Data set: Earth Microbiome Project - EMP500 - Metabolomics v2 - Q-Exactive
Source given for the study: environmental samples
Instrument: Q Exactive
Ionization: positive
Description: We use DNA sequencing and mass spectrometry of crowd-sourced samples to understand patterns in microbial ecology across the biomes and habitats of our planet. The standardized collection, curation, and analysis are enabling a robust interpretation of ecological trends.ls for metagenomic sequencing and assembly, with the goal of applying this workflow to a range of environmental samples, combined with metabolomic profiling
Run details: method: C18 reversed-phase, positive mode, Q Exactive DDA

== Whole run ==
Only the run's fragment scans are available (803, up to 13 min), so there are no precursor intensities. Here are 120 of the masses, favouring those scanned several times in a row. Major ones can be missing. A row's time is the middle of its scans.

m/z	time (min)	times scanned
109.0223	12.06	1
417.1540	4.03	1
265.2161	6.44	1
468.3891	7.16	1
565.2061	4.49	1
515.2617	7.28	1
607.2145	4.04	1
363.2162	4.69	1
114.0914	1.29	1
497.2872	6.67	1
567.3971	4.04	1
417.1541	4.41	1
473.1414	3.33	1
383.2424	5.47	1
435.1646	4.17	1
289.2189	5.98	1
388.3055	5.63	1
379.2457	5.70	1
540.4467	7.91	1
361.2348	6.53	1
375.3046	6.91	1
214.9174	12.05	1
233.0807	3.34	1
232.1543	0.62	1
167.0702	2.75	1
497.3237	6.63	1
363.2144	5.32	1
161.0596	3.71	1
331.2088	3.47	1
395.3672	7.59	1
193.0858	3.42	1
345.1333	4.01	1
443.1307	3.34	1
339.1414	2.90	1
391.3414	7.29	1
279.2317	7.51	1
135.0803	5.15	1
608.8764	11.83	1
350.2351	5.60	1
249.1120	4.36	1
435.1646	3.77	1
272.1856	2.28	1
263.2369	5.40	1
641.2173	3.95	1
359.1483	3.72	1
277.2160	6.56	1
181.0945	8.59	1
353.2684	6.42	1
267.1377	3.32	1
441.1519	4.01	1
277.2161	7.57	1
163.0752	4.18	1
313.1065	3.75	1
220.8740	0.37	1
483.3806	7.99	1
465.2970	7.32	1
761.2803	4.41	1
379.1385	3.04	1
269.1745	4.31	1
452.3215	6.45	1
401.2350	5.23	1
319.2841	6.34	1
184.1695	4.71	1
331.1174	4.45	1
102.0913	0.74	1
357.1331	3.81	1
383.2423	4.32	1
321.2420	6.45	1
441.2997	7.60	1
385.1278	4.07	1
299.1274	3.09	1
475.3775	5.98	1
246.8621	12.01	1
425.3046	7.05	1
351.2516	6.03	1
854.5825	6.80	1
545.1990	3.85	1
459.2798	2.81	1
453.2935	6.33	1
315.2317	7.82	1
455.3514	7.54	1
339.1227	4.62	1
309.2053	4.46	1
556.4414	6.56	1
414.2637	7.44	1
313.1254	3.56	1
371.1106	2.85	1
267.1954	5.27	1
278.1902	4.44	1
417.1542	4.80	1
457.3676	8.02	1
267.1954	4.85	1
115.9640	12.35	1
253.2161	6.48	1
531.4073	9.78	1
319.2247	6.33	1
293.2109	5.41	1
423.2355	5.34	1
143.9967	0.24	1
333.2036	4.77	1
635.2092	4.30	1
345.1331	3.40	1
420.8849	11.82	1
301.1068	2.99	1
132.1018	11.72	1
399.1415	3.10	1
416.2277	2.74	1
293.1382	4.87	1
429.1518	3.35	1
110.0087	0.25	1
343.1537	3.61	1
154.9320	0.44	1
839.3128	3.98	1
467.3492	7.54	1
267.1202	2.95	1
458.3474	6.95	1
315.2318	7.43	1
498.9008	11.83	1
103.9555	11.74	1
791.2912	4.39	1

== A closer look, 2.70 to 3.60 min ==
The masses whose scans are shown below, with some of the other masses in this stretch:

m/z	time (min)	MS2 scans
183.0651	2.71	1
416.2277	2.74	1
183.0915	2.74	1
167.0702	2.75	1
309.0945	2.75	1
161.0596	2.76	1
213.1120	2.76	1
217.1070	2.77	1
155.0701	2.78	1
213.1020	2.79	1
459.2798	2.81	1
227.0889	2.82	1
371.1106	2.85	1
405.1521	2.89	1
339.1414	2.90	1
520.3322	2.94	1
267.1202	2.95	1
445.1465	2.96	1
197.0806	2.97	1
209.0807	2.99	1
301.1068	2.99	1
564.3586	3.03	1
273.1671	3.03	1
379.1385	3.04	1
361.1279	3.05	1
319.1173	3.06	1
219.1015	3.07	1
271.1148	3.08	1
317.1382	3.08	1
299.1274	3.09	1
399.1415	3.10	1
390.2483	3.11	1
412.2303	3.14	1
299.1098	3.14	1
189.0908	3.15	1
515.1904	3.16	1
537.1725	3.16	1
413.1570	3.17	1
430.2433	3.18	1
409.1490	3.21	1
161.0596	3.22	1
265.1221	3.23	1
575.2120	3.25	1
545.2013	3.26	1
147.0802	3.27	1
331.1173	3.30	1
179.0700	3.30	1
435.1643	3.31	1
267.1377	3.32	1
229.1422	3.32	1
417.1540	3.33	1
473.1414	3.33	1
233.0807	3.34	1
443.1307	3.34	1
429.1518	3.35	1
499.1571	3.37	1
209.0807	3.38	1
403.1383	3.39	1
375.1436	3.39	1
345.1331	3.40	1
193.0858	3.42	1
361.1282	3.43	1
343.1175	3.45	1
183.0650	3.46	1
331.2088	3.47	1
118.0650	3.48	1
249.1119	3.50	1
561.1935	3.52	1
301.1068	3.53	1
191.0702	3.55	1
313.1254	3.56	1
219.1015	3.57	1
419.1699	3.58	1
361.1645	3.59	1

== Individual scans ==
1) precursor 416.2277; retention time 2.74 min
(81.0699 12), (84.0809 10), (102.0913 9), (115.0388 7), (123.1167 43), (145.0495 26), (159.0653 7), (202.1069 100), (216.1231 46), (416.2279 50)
Likely formula C20H33NO8 ([M+H]+, ion C20H34NO8+).
Possible structures for C20H33NO8 [M+H]+ (probability):
  COC(=O)CCC(=O)OC1CC(C)(C)N(CCOC(=O)CCC(=O)O)C(C)(C)C1 (in silico), p=0.21
  not listed, p=0.79
Fragment ions:
  81.0699 C6H9+
  84.0809 C5H10N+
  102.0913 C5H12NO+
  115.0388 C5H7O3+
  123.1167 C9H15+
  145.0495 C6H9O4+
  159.0653 C7H11O4+
  202.1069 C9H16NO4+
  216.1231 C10H18NO4+
  416.2279 C20H34NO8+ (precursor)

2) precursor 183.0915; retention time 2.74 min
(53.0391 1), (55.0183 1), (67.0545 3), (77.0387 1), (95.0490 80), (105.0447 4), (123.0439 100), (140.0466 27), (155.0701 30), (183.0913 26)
Not annotated.

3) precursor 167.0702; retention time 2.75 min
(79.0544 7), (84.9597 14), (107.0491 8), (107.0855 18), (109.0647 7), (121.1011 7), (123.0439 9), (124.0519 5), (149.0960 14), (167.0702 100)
Likely formula C9H10O3 ([M+H]+, ion C9H11O3+).
Fragment ions:
  79.0544 C6H7+ loss of C3H4O3
  107.0491 C7H7O+ loss of C2H4O2
  109.0647 C7H9O+ loss of C2H2O2
  123.0439 C7H7O2+ loss of C2H4O
  124.0519 C7H8O2+•
  167.0702 C9H11O3+ (precursor)

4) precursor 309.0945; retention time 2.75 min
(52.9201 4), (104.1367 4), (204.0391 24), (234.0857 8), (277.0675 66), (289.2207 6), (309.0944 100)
Ion formula probably C13H18NaO7+.
Fragment ions:
  204.0391 C9H9NaO4+•
  234.0857 C11H15NaO4+•
  277.0675 C12H14NaO6+ loss of CH4O
  309.0944 C13H18NaO7+ (precursor)

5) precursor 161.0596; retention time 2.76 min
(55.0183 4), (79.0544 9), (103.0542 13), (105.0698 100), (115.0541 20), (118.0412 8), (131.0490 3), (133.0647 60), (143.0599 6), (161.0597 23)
The ion is C10H9O2+.
Fragment ions:
  79.0544 C6H7+ loss of C4H2O2
  103.0542 C8H7+ loss of C2H2O2
  105.0698 C8H9+ loss of C2O2
  115.0541 C9H7+ loss of CH2O2
  133.0647 C9H9O+ loss of CO
  161.0597 C10H9O2+ (precursor)

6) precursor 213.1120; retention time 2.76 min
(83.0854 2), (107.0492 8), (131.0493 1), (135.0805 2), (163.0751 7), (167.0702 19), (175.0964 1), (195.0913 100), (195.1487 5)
Ion formula probably C11H17O4+. Some main peaks are unassigned, so the spectrum may be mixed.

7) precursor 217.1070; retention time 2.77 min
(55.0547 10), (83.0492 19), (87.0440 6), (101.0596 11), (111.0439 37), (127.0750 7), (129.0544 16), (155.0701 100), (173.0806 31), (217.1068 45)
The ion is C10H17O5+.
Fragment ions:
  55.0547 C4H7+
  83.0492 C5H7O+
  87.0440 C4H7O2+
  101.0596 C5H9O2+
  111.0439 C6H7O2+
  127.0750 C7H11O2+ loss of C3H6O3
  129.0544 C6H9O3+ loss of C4H8O2
  155.0701 C8H11O3+ loss of C2H6O2
  173.0806 C8H13O4+ loss of C2H4O
  217.1068 C10H17O5+ (precursor)

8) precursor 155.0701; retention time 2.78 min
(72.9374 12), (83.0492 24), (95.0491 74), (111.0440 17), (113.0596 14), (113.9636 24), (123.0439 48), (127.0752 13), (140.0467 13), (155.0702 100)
The ion is C8H11O3+. May be an in-source fragment.
Fragment ions:
  83.0492 C5H7O+ loss of C3H4O2
  95.0491 C6H7O+ loss of C2H4O2
  111.0440 C6H7O2+ loss of C2H4O
  113.0596 C6H9O2+ loss of C2H2O
  123.0439 C7H7O2+ loss of CH4O
  127.0752 C7H11O2+ loss of CO
  140.0467 C7H8O3+•
  155.0702 C8H11O3+ (precursor)

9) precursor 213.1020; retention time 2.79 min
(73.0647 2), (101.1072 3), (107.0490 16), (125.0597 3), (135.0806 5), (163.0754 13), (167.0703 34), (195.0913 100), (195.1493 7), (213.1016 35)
Tentatively 2-(9H-beta-Carbolin-1-yl)ethanol, OCCc1nccc2c1[nH]c1ccccc12 (C13H12N2O, [M+H]+).
Possible structures for C13H12N2O [M+H]+ (probability):
  2-(9H-beta-Carbolin-1-yl)ethanol, OCCc1nccc2c1[nH]c1ccccc12, p=0.55
  not listed, p=0.45
Fragment ions:
  107.0490 C7H7O+
  135.0806 C9H11O+ loss of C4H2N2
  195.0913 C13H11N2+ loss of H2O
  213.1016 C13H13N2O+ (precursor)

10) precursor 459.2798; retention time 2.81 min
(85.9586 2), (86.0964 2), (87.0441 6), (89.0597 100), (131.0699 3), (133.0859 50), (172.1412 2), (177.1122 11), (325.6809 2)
Likely decaethylene glycol, OCCOCCOCCOCCOCCOCCOCCOCCOCCOCCO (C20H42O11, [M+H]+).
Possible structures for C20H42O11 [M+H]+ (probability):
  decaethylene glycol, OCCOCCOCCOCCOCCOCCOCCOCCOCCOCCO, p=0.71
  not listed, p=0.29
Fragment ions:
  87.0441 C4H7O2+
  89.0597 C4H9O2+
  133.0859 C6H13O3+
  177.1122 C8H17O4+

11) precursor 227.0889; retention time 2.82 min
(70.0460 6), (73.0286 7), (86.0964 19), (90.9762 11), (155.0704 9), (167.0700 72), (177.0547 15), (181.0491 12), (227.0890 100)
Small ions: 155.0704 C8H11O3+, 73.0286 C3H5O2+.

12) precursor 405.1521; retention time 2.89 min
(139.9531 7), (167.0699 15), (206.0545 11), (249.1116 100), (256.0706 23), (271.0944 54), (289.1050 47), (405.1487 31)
Ion formula probably C19H26NaO8+.
Fragment ions:
  167.0699 C9H11O3+
  206.0545 C9H11NaO4+•
  249.1116 C14H17O4+
  256.0706 C13H13NaO4+•
  271.0944 C14H16NaO4+
  289.1050 C14H18NaO5+
  405.1487 C19H26NaO8+ (precursor)

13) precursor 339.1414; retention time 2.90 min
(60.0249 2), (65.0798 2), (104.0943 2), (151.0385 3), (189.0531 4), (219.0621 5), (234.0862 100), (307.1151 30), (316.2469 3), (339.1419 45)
Ion formula probably C15H24NaO7+.
Fragment ions:
  189.0531 C9H10NaO3+
  219.0621 C10H12NaO4+
  234.0862 C11H15NaO4+•
  307.1151 C14H20NaO6+ loss of CH4O
  339.1419 C15H24NaO7+ (precursor)

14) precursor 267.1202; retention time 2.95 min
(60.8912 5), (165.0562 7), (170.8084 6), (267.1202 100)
Ion formula probably C12H20NaO5+. This ion alone may not settle the call.

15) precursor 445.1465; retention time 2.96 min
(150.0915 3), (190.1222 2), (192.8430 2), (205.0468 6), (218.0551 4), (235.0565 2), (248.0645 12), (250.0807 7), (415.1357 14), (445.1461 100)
Ion formula probably C21H26NaO9+. This spectrum alone may not be enough to confirm it.
Possible structures for C21H26O9 [M+Na]+ (probability):
  COc1cc(C(O)C(CO)Oc2c(OC)cc(C(=O)CCO)cc2OC)ccc1O, p=0.24
  not listed, p=0.76
Fragment ions:
  205.0468 C9H10NaO4+
  218.0551 C10H11NaO4+•
  248.0645 C11H13NaO5+•
  250.0807 C11H15NaO5+•
  415.1357 C20H24NaO8+ loss of CH2O
  445.1461 C21H26NaO9+ (precursor)

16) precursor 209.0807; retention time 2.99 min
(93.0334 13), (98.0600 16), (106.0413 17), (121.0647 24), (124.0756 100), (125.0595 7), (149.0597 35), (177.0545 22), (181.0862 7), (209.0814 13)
The ion is C11H13O4+.

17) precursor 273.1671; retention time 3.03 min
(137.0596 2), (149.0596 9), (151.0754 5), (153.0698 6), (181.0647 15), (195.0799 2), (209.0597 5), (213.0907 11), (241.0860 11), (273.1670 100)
The ion is C12H26NaO5+. This ion alone may not settle the call.

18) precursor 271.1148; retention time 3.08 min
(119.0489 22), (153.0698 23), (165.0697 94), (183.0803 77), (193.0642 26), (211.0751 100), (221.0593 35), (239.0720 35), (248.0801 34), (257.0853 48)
Likely calcium adduct ion: CaC11H23N2OS+.

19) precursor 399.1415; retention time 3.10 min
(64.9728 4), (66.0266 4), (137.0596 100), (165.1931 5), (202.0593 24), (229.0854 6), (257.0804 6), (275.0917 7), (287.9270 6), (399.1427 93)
Ion formula probably C20H24NaO7+.
Fragment ions:
  137.0596 C8H9O2+
  202.0593 C10H11NaO3+•
  229.0854 C14H13O3+
  257.0804 C15H13O4+
  275.0917 C15H15O5+
  399.1427 C20H24NaO7+ (precursor)

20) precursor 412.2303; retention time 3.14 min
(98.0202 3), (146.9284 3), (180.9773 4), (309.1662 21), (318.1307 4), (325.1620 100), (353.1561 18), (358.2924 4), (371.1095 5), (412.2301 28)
Ion formula probably C19H35NNaO7+. This ion alone may not settle the call.
Fragment ions:
  309.1662 C15H26NaO5+
  325.1620 C15H26NaO6+ loss of C4H9NO
  353.1561 C16H26NaO7+ loss of C3H9N
  412.2301 C19H35NNaO7+ (precursor)

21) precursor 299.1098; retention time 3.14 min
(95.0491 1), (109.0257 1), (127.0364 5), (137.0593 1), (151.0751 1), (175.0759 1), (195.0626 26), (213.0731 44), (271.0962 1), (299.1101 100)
Likely 3R-[3R-(3R-Hydroxybutyryloxy)-butyryloxy)buteric acid, CC(O)CC(=O)OC(C)CC(=O)OC(C)CC(=O)O (C12H20O7, [M+Na]+).
Possible structures for C12H20O7 [M+Na]+ (probability):
  3R-[3R-(3R-Hydroxybutyryloxy)-butyryloxy)buteric acid, CC(O)CC(=O)OC(C)CC(=O)OC(C)CC(=O)O, p=0.71
  not listed, p=0.29
Fragment ions:
  127.0364 C4H8NaO3+
  195.0626 C8H12NaO4+
  213.0731 C8H14NaO5+ loss of C4H6O2
  299.1101 C12H20NaO7+ (precursor)

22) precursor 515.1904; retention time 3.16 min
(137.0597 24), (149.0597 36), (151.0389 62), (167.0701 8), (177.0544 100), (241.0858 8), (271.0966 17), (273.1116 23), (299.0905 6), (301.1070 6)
Tentatively COc1cc(C(CO)C(=O)c2ccc(OC(CO)C(O)c3ccc(O)c(OC)c3)c(OC)c2)ccc1O or a related isomer (C27H30O10, [M+H]+).
Possible structures for C27H30O10 [M+H]+ (probability):
  COc1cc(C(CO)C(=O)c2ccc(OC(CO)C(O)c3ccc(O)c(OC)c3)c(OC)c2)ccc1O, p=0.34
  not listed, p=0.66
Fragment ions:
  137.0597 C8H9O2+
  149.0597 C9H9O2+
  151.0389 C8H7O3+
  167.0701 C9H11O3+
  177.0544 C10H9O3+
  241.0858 C15H13O3+
  271.0966 C16H15O4+
  273.1116 C16H17O4+
  299.0905 C17H15O5+
  301.1070 C17H17O5+

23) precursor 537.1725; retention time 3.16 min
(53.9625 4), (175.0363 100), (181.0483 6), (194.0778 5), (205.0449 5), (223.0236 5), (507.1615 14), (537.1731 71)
Elutes with scan 22, and the two masses fit one molecule, C27H30O10, as [M+H]+ there and [M+Na]+ here. The ion is then C27H30NaO10+.
Fragment ions:
  175.0363 C8H8NaO3+
  223.0236 C10H7O6+
  507.1615 C26H28NaO9+ loss of CH2O
  537.1731 C27H30NaO10+ (precursor)

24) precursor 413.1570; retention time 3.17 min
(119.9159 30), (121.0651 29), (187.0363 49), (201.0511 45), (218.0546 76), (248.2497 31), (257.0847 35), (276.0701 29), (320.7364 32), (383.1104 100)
Ion formula probably C21H26NaO7+.
Fragment ions:
  121.0651 C8H9O+
  187.0363 C9H8NaO3+
  201.0511 C10H10NaO3+
  218.0546 C10H11NaO4+•
  383.1104 C19H20NaO7+ loss of C2H6

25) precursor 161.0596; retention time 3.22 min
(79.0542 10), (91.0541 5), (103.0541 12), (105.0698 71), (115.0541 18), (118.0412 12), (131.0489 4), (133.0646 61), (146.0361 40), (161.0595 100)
Tentatively 2-Methoxycinnamic acid, COc1ccccc1C=CC(=O)O (C10H10O3, [M+H-H2O]+). Class: Cinnamic acids and derivatives.
Possible structures for C10H10O3 [M+H-H2O]+ (probability):
  2-Methoxycinnamic acid, COc1ccccc1C=CC(=O)O, p=0.65
  Coniferyl aldehyde, COc1cc(C=CC=O)ccc1O, p=0.08
  2-ethenyl-6-methoxybenzoic acid, C=Cc1cccc(OC)c1C(=O)O, p=0.03
  3-(methoxymethylidene)-1-benzofuran-2-ol, COC=C1c2ccccc2OC1O, p=0.03
  not listed, p=0.21
Fragment ions:
  79.0542 C6H7+ loss of C4H2O2
  91.0541 C7H7+ loss of C3H2O2
  103.0541 C8H7+ loss of C2H2O2
  105.0698 C8H9+ loss of C2O2
  115.0541 C9H7+ loss of CH2O2
  118.0412 C8H6O+•
  131.0489 C9H7O+ loss of CH2O
  133.0646 C9H9O+ loss of CO
  146.0361 C9H6O2+•
  161.0595 C10H9O2+ (precursor)

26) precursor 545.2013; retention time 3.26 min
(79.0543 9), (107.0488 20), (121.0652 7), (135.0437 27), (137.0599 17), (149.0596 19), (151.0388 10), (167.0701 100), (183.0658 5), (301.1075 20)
Likely formula C28H32O11 ([M+H]+, ion C28H33O11+).
Fragment ions:
  79.0543 C6H7+
  107.0488 C7H7O+
  121.0652 C8H9O+
  135.0437 C8H7O2+
  137.0599 C8H9O2+
  149.0596 C9H9O2+
  151.0388 C8H7O3+
  167.0701 C9H11O3+
  183.0658 C9H11O4+
  301.1075 C17H17O5+

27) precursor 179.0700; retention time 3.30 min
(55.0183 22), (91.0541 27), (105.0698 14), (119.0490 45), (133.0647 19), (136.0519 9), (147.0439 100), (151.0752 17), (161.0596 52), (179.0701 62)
Elutes with scan 25, and together they fit one molecule, C10H10O3, as [M+H-H2O]+ there and [M+H]+ here. Without that clue: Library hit: Coniferyl aldehyde; C10H10O3; [M+H]+; COc1cc(C=CC=O)ccc1O.
Fragment ions:
  55.0183 C3H3O+
  91.0541 C7H7+ benzyl/tropylium
  105.0698 C8H9+ loss of C2H2O3
  119.0490 C8H7O+ loss of C2H4O2
  133.0647 C9H9O+ loss of CH2O2
  147.0439 C9H7O2+ coumaroyl acylium
  151.0752 C9H11O2+ loss of CO
  161.0596 C10H9O2+ loss of H2O
  179.0701 C10H11O3+ (precursor)

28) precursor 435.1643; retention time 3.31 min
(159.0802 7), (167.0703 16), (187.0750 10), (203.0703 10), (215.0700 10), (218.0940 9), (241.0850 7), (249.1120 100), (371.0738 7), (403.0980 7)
Ion formula probably C22H27O9+.
Fragment ions:
  159.0802 C11H11O+
  167.0703 C9H11O3+
  187.0750 C12H11O2+
  203.0703 C12H11O3+
  215.0700 C13H11O3+
  241.0850 C15H13O3+
  249.1120 C14H17O4+

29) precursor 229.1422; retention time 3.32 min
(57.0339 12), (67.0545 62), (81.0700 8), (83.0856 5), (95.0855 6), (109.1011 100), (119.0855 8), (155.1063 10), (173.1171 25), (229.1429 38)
Small ions: 173.1171 C9H17O3+, 155.1063 C9H15O2+, 109.1011 C8H13+, 95.0855 C7H11+, 83.0856 C6H11+, 81.0700 C6H9+, 67.0545 C5H7+. Tentative formulas, best first: C11H18N4Na+, score 0.11.

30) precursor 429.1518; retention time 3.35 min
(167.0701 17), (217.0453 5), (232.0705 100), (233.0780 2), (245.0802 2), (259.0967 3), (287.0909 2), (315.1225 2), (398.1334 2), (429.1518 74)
Tentatively COc1cc(C(O)C(CO)Oc2c(OC)cc(C=CCO)cc2OC)ccc1O (C21H26O8, [M+Na]+).
Possible structures for C21H26O8 [M+Na]+ (probability):
  COc1cc(C(O)C(CO)Oc2c(OC)cc(C=CCO)cc2OC)ccc1O, p=0.57
  COc1ccc(C(O)C(CO)Oc2c(OC)cc(C=CCO)cc2OC)cc1O, p=0.04
  not listed, p=0.39
Fragment ions:
  167.0701 C9H11O3+
  232.0705 C11H13NaO4+•
  429.1518 C21H26NaO8+ (precursor)

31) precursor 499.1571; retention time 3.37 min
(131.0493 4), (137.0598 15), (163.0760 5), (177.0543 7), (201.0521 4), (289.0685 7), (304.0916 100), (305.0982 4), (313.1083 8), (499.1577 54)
Small ions: 137.0598 C8H9O2+.

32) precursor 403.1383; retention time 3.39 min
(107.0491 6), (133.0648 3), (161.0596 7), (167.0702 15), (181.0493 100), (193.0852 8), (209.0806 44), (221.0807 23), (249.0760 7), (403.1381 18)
Likely formula C21H22O8 ([M+H]+, ion C21H23O8+).
Fragment ions:
  107.0491 C7H7O+
  161.0596 C10H9O2+
  167.0702 C9H11O3+
  181.0493 C9H9O4+
  193.0852 C11H13O3+
  209.0806 C11H13O4+
  221.0807 C12H13O4+
  249.0760 C13H13O5+
  403.1381 C21H23O8+ (precursor)

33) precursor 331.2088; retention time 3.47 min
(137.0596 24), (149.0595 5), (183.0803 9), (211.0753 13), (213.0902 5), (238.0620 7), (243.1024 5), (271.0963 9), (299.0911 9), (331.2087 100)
The ion is C15H32NaO6+. This ion alone may not settle the call.

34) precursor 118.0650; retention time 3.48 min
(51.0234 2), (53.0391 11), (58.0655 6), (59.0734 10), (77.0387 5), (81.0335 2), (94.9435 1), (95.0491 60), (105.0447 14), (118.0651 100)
Ion formula probably C8H8N+.

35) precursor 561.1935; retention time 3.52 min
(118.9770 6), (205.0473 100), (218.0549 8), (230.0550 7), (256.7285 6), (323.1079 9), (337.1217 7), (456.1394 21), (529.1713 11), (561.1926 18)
Ion formula probably C26H34NaO12+.
Fragment ions:
  205.0473 C9H10NaO4+
  456.1394 C22H25NaO9+•
  561.1926 C26H34NaO12+ (precursor)

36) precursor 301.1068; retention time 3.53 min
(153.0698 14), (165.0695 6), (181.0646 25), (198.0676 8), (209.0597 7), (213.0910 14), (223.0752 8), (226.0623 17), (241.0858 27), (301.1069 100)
Tentatively COc1cc(C=Cc2cc(C=O)c(O)c(OC)c2)ccc1O or a related isomer (C17H16O5, [M+H]+).
Possible structures for C17H16O5 [M+H]+ (probability):
  COc1cc(C=Cc2cc(C=O)c(O)c(OC)c2)ccc1O, p=0.36
  2,3-bis(4-hydroxy-3-methoxyphenyl)prop-2-enal, COc1cc(C=C(C=O)c2ccc(O)c(OC)c2)ccc1O, p=0.13
  COc1cc(C=Cc2cc(C=O)cc(OC)c2O)ccc1O (in silico), p=0.04
  COc1cc(C=Cc2ccc(O)c(OC)c2C=O)ccc1O, p=0.03
  not listed, p=0.44
Fragment ions:
  153.0698 C12H9+
  165.0695 C13H9+
  181.0646 C13H9O+
  198.0676 C13H10O2+•
  209.0597 C14H9O2+ loss of C3H8O3
  213.0910 C14H13O2+ loss of C3H4O3
  223.0752 C15H11O2+ loss of C2H6O3
  226.0623 C14H10O3+•
  241.0858 C15H13O3+ loss of C2H4O2
  301.1069 C17H17O5+ (precursor)

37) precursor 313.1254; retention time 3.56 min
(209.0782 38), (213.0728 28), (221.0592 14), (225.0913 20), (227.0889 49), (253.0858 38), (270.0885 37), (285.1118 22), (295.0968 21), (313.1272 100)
Ion formula probably C13H22NaO7+. A better scan would help confirm this.

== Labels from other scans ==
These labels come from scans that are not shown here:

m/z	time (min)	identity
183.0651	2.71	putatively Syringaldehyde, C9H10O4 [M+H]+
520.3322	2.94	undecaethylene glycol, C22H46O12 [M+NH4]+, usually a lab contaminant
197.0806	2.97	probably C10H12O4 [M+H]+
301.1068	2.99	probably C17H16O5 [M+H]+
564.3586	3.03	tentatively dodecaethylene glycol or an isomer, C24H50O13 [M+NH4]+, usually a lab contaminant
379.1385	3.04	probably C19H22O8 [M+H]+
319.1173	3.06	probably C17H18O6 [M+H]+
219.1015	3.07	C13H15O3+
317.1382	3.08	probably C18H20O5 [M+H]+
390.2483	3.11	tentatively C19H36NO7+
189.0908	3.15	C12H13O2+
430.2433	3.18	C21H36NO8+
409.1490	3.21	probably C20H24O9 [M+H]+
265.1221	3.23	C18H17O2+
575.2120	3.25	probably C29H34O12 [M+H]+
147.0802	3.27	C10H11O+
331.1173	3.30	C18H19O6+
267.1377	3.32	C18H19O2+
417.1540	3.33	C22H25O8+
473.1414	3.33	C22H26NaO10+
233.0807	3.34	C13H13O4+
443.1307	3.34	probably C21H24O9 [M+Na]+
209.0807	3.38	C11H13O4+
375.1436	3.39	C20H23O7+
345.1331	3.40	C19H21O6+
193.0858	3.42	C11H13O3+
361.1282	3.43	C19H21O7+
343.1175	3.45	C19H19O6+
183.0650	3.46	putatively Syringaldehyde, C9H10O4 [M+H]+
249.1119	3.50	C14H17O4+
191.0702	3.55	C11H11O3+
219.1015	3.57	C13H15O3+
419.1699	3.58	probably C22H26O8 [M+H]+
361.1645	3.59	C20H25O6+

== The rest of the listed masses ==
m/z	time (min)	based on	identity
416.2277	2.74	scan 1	probably C20H33NO8 [M+H]+
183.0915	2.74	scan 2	unknown
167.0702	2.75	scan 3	probably C9H10O3 [M+H]+
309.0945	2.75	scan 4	tentatively C13H18NaO7+
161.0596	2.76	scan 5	C10H9O2+
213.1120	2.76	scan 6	tentatively C11H17O4+ (the spectrum may be mixed)
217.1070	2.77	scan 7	C10H17O5+
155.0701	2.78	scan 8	C8H11O3+
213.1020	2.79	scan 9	tentatively 2-(9H-beta-Carbolin-1-yl)ethanol, C13H12N2O [M+H]+
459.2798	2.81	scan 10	likely decaethylene glycol, C20H42O11 [M+H]+, usually a lab contaminant
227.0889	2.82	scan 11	unknown
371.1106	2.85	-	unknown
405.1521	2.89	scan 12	tentatively C19H26NaO8+
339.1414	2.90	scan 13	tentatively C15H24NaO7+
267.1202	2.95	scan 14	tentatively C12H20NaO5+
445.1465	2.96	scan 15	tentatively C21H26NaO9+
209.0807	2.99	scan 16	probably C11H13O4+
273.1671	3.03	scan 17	probably C12H26NaO5+
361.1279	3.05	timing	probably [M+H-H2O]+ of the molecule that gives 379.1385 (C19H22O8)
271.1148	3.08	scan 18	probably a calcium adduct ion
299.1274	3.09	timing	probably [M+H-H2O]+ of the molecule that gives 317.1382 (C18H20O5)
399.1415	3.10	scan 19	tentatively C20H24NaO7+
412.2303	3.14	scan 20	tentatively C19H35NNaO7+
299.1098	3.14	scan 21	likely 3R-[3R-(3R-Hydroxybutyryloxy)-butyryloxy)buteric acid, C12H20O7 [M+Na]+
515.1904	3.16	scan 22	tentatively COc1cc(C(CO)C(=O)c2ccc(OC(CO)C(O)c3ccc(O)c(OC)c3)c(OC)c2)ccc1O or an isomer, C27H30O10 [M+H]+
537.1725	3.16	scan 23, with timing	probably [M+Na]+ of the molecule that gives 515.1904 (C27H30O10)
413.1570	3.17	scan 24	tentatively C21H26NaO7+
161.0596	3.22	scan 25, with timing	tentatively 2-Methoxycinnamic acid, C10H10O3 [M+H-H2O]+, though it may just be [M+H-H2O]+ of the molecule that gives 179.0700 (putatively Coniferyl aldehyde)
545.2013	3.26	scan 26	probably C28H32O11 [M+H]+
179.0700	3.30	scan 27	putatively Coniferyl aldehyde, C10H10O3 [M+H]+
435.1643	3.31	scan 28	tentatively C22H27O9+
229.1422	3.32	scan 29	unknown
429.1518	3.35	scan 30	tentatively COc1cc(C(O)C(CO)Oc2c(OC)cc(C=CCO)cc2OC)ccc1O, C21H26O8 [M+Na]+
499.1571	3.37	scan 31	unknown
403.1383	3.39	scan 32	probably C21H22O8 [M+H]+
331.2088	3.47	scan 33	probably C15H32NaO6+
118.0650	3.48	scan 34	tentatively C8H8N+
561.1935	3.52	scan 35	tentatively C26H34NaO12+
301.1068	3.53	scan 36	tentatively COc1cc(C=Cc2cc(C=O)c(O)c(OC)c2)ccc1O or an isomer, C17H16O5 [M+H]+
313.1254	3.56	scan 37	tentatively C13H22NaO7+

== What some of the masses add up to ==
- At 3.04 min, 2 masses probably come from one molecule, C19H22O8: 379.1385 [M+H]+ and 361.1279 [M+H-H2O]+.
- At 3.08 min, 2 masses probably come from one molecule, C18H20O5: 317.1382 [M+H]+ and 299.1274 [M+H-H2O]+.
- At 3.16 min, 2 masses probably come from one molecule, tentatively COc1cc(C(CO)C(=O)c2ccc(OC(CO)C(O)c3ccc(O)c(OC)c3)c(OC)c2)ccc1O or an isomer (C27H30O10): 515.1904 [M+H]+ and 537.1725 [M+Na]+.